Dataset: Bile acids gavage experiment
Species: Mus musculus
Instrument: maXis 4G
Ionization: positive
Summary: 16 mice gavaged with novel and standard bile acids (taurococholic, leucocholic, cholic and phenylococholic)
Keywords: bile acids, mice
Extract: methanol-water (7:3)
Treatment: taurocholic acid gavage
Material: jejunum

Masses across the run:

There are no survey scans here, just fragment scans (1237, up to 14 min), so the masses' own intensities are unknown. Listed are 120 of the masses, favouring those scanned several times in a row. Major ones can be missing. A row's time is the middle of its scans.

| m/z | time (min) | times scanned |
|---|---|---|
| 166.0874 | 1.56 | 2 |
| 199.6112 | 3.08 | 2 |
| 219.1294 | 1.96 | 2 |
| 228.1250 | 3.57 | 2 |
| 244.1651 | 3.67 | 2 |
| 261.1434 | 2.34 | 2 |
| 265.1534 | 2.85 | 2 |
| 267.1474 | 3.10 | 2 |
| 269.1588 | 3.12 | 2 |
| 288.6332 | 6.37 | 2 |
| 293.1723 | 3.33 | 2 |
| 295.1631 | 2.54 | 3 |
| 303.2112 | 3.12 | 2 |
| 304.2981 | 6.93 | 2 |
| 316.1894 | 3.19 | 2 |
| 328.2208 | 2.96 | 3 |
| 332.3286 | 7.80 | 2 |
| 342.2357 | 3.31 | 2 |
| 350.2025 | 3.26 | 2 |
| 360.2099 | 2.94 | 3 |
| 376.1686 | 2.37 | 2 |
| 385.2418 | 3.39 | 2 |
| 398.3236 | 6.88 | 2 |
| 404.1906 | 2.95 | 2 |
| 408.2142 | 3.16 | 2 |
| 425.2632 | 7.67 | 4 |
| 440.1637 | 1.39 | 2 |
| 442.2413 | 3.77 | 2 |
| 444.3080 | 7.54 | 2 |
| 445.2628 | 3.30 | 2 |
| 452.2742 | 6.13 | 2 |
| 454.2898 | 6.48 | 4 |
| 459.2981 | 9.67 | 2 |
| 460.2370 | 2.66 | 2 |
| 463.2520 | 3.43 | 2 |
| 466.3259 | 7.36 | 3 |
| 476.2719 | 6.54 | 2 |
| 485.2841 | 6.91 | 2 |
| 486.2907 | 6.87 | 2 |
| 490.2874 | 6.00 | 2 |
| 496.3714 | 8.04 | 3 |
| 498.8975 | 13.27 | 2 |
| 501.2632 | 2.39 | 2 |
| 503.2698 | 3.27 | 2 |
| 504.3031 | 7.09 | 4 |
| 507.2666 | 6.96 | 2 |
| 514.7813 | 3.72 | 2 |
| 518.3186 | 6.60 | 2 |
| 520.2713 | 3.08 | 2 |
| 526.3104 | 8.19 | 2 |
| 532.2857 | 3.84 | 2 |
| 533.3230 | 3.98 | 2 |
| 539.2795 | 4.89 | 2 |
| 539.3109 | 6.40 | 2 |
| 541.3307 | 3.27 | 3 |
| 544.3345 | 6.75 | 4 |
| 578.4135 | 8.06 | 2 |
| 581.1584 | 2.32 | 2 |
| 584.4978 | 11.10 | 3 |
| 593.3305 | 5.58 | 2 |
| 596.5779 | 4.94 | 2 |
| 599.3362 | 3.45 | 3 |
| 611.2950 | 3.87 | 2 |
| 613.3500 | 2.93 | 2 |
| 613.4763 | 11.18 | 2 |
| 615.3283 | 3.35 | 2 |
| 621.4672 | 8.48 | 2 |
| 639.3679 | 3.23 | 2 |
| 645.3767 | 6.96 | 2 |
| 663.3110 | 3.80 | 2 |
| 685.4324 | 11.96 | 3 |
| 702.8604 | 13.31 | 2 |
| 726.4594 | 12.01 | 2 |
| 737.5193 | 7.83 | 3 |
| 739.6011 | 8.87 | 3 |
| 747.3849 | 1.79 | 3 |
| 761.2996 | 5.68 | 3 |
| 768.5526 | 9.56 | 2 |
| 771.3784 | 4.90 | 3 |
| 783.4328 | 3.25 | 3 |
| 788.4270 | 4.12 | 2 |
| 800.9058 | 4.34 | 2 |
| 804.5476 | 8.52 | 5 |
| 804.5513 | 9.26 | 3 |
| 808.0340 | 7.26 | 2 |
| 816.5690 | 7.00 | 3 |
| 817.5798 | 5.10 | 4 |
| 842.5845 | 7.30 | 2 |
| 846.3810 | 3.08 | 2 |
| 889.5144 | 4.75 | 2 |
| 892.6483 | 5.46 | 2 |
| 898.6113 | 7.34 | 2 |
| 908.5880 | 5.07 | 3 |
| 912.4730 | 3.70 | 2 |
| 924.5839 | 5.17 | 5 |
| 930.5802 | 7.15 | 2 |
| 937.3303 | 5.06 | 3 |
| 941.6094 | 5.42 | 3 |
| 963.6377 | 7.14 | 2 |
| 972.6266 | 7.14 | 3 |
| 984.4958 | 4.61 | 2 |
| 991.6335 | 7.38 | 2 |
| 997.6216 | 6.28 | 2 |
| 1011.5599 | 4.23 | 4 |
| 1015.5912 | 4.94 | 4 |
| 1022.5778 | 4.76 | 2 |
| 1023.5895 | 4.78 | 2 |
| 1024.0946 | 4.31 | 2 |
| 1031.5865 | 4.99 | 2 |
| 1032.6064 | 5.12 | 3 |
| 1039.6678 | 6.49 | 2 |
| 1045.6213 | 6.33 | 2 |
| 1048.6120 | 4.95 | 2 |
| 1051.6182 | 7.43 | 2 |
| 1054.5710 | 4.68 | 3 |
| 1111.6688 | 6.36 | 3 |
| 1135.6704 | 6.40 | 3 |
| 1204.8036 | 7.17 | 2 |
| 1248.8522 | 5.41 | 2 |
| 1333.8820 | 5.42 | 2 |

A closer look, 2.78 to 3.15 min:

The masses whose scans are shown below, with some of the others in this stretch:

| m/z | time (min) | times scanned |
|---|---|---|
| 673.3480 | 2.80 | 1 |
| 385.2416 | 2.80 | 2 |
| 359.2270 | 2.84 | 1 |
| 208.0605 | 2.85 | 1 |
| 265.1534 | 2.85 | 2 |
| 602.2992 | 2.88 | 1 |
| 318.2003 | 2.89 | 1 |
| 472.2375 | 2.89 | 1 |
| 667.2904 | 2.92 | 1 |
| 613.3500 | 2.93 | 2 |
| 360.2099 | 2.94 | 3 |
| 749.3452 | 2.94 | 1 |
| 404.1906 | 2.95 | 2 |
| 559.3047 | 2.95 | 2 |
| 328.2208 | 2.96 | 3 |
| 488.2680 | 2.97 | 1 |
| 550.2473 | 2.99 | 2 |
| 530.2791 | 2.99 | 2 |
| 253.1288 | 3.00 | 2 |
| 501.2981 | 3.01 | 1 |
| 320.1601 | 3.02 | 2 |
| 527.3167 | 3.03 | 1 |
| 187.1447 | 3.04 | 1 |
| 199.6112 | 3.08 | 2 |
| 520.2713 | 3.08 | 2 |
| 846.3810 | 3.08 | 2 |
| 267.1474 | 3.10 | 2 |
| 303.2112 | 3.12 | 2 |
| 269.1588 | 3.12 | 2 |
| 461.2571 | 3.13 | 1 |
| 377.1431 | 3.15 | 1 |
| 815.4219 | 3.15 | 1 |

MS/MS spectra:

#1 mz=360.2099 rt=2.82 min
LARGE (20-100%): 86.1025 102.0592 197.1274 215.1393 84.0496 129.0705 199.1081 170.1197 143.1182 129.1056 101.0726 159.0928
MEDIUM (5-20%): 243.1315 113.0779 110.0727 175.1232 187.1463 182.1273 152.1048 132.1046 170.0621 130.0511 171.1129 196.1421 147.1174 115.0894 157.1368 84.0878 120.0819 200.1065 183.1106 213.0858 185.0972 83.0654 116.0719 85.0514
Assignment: Best ion formula, uncertain: C16H30N3O6+. A better scan would help confirm this. Some main peaks are unassigned, so the spectrum may be mixed.

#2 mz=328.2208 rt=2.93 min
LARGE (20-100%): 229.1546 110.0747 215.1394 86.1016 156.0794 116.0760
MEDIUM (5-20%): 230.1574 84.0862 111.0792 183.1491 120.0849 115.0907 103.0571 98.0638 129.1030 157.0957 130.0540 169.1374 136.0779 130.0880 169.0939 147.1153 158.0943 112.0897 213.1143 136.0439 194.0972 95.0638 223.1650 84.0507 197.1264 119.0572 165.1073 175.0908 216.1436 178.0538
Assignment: Ion C16H30N3O4+, likely [M+H]+ of C16H29N3O4; structure open.

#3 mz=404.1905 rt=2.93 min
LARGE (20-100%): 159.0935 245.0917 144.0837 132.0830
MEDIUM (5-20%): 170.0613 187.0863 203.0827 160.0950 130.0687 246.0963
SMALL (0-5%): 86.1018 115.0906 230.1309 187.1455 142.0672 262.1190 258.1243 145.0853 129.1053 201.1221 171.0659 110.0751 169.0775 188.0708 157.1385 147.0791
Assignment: Best ion formula, uncertain: C19H26N5O5+. The call may need more than this one scan. Some main peaks are unassigned, so the spectrum may be mixed.

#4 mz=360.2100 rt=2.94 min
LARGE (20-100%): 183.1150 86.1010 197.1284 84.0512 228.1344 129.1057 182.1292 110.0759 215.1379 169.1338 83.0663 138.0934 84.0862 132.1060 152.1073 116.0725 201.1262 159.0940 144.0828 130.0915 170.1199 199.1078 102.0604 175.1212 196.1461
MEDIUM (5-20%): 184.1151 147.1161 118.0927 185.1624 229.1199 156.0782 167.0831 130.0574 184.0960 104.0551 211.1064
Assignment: Best ion formula, uncertain: C16H30N3O6+. Some main peaks are unassigned, so the spectrum may be mixed.

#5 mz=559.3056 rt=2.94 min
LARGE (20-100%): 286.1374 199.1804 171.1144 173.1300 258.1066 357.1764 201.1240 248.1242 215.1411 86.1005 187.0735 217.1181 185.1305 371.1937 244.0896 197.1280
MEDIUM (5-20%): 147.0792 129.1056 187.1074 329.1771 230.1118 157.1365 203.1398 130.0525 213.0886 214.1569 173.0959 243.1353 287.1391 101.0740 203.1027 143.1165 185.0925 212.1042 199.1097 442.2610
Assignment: Ion C24H43N6O9+, likely [M+H]+ of C24H42N6O9; structure open. Estimated probability 0.89. Class: Carboxylic acids and derivatives. A better scan would help confirm this.
Peaks:
- m/z 130.0525 C8H6N2+•
- m/z 147.0792 C8H9N3+•
- m/z 173.0959 C12H13O+
- m/z 185.0925 C8H13N2O3+
- m/z 187.0735 C8H7N6+
- m/z 187.1074 C8H15N2O3+
- m/z 197.1280 C10H17N2O2+
- m/z 199.1097 C12H13N3+•
- m/z 199.1804 C11H23N2O+
- m/z 201.1240 C9H17N2O3+
- m/z 203.1027 C8H15N2O4+
- m/z 203.1398 C9H19N2O3+
- m/z 213.0886 C10H9N6+
- m/z 215.1411 C13H17N3+•
- m/z 217.1181 C9H17N2O4+
- m/z 230.1118 C7H14N6O3+•
- m/z 248.1242 C9H18N3O5+
- m/z 329.1771 C9H25N6O7+
- m/z 357.1764 C15H25N4O6+
- m/z 371.1937 C16H27N4O6+

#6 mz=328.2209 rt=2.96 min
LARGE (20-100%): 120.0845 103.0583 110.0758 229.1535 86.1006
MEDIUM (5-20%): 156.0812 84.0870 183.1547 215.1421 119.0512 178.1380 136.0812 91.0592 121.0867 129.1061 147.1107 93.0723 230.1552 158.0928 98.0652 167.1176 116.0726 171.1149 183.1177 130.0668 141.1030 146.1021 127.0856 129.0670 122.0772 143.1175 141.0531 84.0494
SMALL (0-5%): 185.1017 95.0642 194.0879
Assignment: Best ion formula, uncertain: C16H30N3O4+. A better scan would help confirm this. Some main peaks are unassigned, so the spectrum may be mixed.

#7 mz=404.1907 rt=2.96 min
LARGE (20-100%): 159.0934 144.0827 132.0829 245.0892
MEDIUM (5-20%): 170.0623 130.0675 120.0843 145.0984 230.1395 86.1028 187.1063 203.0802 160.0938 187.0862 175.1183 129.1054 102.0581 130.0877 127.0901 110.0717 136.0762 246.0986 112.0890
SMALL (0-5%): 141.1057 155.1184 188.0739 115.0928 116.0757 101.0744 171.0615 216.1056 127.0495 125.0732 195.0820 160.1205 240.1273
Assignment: Ion formula C19H26N5O5+; adduct and structure open. A better scan would help confirm this. Some main peaks are unassigned, so the spectrum may be mixed.

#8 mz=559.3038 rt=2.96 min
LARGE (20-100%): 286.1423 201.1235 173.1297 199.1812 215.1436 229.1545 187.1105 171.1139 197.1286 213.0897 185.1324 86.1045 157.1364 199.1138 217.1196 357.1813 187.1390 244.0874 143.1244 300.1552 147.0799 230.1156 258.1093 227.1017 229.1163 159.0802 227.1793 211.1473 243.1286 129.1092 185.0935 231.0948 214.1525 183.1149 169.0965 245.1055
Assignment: Ion C24H43N6O9+, likely [M+H]+ of C24H42N6O9; structure open. A better scan would help confirm this. Estimated probability 0.87.
Peaks:
- m/z 147.0799 C10H11O+
- m/z 159.0802 C11H11O+
- m/z 169.0965 C8H13N2O2+
- m/z 171.1139 C8H15N2O2+
- m/z 185.1324 C14H17+
- m/z 187.1105 C11H13N3+•
- m/z 197.1286 C10H17N2O2+
- m/z 199.1812 C11H23N2O+
- m/z 201.1235 C9H17N2O3+
- m/z 211.1473 C16H19+
- m/z 213.0897 C12H11N3O+•
- m/z 215.1436 C15H19O+
- m/z 217.1196 C10H13N6+
- m/z 227.1017 C8H13N5O3+•
- m/z 227.1793 C17H23+
- m/z 229.1163 C8H15N5O3+•
- m/z 229.1545 C11H21N2O3+
- m/z 231.0948 C4H15N4O7+
- m/z 244.0874 C16H10N3+
- m/z 245.1055 C14H15NO3+•
- m/z 258.1093 C10H16N3O5+
- m/z 300.1552 C13H22N3O5+

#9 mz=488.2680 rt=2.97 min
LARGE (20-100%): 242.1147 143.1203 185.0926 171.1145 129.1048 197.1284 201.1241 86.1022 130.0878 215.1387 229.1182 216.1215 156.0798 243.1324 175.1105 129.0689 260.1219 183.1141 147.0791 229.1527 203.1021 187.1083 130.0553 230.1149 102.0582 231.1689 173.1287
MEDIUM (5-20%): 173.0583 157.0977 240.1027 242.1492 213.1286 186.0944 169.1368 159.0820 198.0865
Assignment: Ion C21H38N5O8+, likely [M+H]+ of C21H37N5O8; structure open. A better scan would help confirm this. Estimated probability 0.91.
Peaks:
- m/z 147.0791 C8H9N3+•
- m/z 157.0977 C7H13N2O2+
- m/z 173.0583 C9H7N3O+•
- m/z 173.1287 C8H17N2O2+
- m/z 175.1105 C10H13N3+•
- m/z 185.0926 C8H13N2O3+
- m/z 187.1083 C8H15N2O3+
- m/z 197.1284 C10H17N2O2+
- m/z 201.1241 C9H17N2O3+
- m/z 203.1021 C8H15N2O4+
- m/z 213.1286 C15H17O+
- m/z 215.1387 C10H19N2O3+
- m/z 229.1182 C10H17N2O4+
- m/z 240.1027 C15H14NO2+
- m/z 242.1147 C10H16N3O4+
- m/z 242.1492 C11H20N3O3+
- m/z 243.1324 C9H17N5O3+•

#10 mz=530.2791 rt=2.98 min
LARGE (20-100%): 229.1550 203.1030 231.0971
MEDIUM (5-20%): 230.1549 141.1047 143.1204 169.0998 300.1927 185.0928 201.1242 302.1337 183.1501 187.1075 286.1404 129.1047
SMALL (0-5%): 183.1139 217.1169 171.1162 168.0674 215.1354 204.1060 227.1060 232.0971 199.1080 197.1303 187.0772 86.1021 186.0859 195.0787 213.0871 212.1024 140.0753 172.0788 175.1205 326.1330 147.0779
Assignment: Ion C23H40N5O9+, likely [M+H]+ of C23H39N5O9; structure open. Estimated probability 0.92. Class: Polypeptides.
Peaks:
- m/z 171.1162 C13H15+
- m/z 183.1139 C9H15N2O2+
- m/z 183.1501 C10H19N2O+
- m/z 185.0928 C8H13N2O3+
- m/z 187.1075 C8H15N2O3+
- m/z 201.1242 C9H17N2O3+
- m/z 203.1030 C8H15N2O4+
- m/z 227.1060 C15H15O2+
- m/z 229.1550 C11H21N2O3+
- m/z 230.1549 C15H20NO+
- m/z 231.0971 C9H15N2O5+
- m/z 286.1404 C12H20N3O5+
- m/z 300.1927 C14H26N3O4+
- m/z 302.1337 C12H20N3O6+

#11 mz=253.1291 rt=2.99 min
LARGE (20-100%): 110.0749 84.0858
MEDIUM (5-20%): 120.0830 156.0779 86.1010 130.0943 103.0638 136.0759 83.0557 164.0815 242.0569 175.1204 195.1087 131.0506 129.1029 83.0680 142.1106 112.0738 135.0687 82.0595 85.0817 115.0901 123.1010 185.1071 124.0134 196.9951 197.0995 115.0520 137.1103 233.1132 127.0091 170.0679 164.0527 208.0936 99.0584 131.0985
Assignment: Small ions: 136.0759 C8H10NO+, 129.1029 C6H13N2O+. Formula: undetermined. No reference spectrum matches.

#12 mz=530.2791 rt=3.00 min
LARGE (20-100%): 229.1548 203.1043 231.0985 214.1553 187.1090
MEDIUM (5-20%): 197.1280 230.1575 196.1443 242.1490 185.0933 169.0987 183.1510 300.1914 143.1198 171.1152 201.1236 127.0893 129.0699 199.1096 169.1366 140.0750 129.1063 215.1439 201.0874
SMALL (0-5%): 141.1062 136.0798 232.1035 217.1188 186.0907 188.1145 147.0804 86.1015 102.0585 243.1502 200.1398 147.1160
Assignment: Ion C23H40N5O9+, likely [M+H]+ of C23H39N5O9; structure open. Estimated probability 0.88. Class: Polypeptides. A better scan would help confirm this.
Peaks:
- m/z 129.0699 C10H9+
- m/z 147.0804 C10H11O+
- m/z 186.0907 C12H12NO+
- m/z 196.1443 C10H18N3O+
- m/z 197.1280 C10H17N2O2+
- m/z 201.0874 C8H13N2O4+
- m/z 201.1236 C9H17N2O3+
- m/z 214.1553 C10H20N3O2+
- m/z 215.1439 C15H19O+
- m/z 217.1188 C9H17N2O4+
- m/z 229.1548 C11H21N2O3+
- m/z 231.0985 C9H15N2O5+
- m/z 242.1490 C11H20N3O3+
- m/z 300.1914 C14H26N3O4+

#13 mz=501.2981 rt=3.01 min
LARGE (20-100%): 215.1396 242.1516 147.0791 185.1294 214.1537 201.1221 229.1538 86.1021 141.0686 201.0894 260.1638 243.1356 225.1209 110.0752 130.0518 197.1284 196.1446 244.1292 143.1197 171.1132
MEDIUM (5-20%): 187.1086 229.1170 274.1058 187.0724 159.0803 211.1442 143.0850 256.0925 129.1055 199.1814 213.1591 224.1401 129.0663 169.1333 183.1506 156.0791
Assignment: Small ions: 171.1132 C8H15N2O2+, 143.0850 C11H11+, 129.0663 C5H9N2O2+. Formula: undetermined. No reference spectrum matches.

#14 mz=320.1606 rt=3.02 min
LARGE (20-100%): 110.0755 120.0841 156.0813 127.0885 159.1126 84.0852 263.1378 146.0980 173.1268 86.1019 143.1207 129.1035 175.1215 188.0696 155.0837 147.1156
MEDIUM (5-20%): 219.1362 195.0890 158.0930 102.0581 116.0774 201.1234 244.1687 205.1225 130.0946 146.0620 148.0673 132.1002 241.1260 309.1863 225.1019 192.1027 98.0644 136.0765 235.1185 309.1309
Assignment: Small ions: 156.0813 C11H10N+, 136.0765 C8H10NO+. Formula: undetermined. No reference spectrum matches.

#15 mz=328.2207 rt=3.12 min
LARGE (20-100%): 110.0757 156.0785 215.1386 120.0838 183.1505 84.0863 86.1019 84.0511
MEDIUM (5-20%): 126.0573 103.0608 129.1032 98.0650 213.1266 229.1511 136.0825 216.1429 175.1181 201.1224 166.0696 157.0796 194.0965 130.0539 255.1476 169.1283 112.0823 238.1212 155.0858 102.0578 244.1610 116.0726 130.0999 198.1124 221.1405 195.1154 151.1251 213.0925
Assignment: Best ion formula, uncertain: C16H30N3O4+. A better scan would help confirm this. Some main peaks are unassigned, so the spectrum may be mixed.

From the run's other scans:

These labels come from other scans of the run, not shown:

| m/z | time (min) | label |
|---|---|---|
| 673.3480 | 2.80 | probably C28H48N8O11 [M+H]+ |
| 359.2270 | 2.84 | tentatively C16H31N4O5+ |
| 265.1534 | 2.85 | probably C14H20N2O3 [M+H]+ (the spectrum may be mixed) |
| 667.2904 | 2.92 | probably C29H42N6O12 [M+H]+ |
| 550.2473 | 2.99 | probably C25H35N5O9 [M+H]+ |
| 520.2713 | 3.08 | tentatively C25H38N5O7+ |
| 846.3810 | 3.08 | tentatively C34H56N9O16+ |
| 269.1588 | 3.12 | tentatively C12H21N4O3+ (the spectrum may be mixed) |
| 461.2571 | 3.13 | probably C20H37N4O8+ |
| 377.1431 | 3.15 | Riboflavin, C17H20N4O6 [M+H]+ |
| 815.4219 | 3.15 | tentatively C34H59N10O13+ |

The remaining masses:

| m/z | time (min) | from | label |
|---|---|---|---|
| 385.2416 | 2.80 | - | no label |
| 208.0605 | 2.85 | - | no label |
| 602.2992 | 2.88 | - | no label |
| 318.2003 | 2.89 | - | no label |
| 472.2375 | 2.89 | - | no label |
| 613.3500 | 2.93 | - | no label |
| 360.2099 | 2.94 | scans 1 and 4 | tentatively C16H30N3O6+ (the spectrum may be mixed) |
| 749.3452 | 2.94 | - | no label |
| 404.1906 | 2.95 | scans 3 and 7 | tentatively C19H26N5O5+ (the spectrum may be mixed) |
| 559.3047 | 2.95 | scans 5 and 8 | probably C24H42N6O9 [M+H]+ |
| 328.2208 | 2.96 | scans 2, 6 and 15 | probably C16H29N3O4 [M+H]+ |
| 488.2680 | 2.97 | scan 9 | probably C21H37N5O8 [M+H]+ |
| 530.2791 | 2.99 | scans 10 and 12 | probably C23H39N5O9 [M+H]+ |
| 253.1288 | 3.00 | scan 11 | no label |
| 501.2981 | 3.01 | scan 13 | no label |
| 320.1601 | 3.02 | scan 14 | no label |
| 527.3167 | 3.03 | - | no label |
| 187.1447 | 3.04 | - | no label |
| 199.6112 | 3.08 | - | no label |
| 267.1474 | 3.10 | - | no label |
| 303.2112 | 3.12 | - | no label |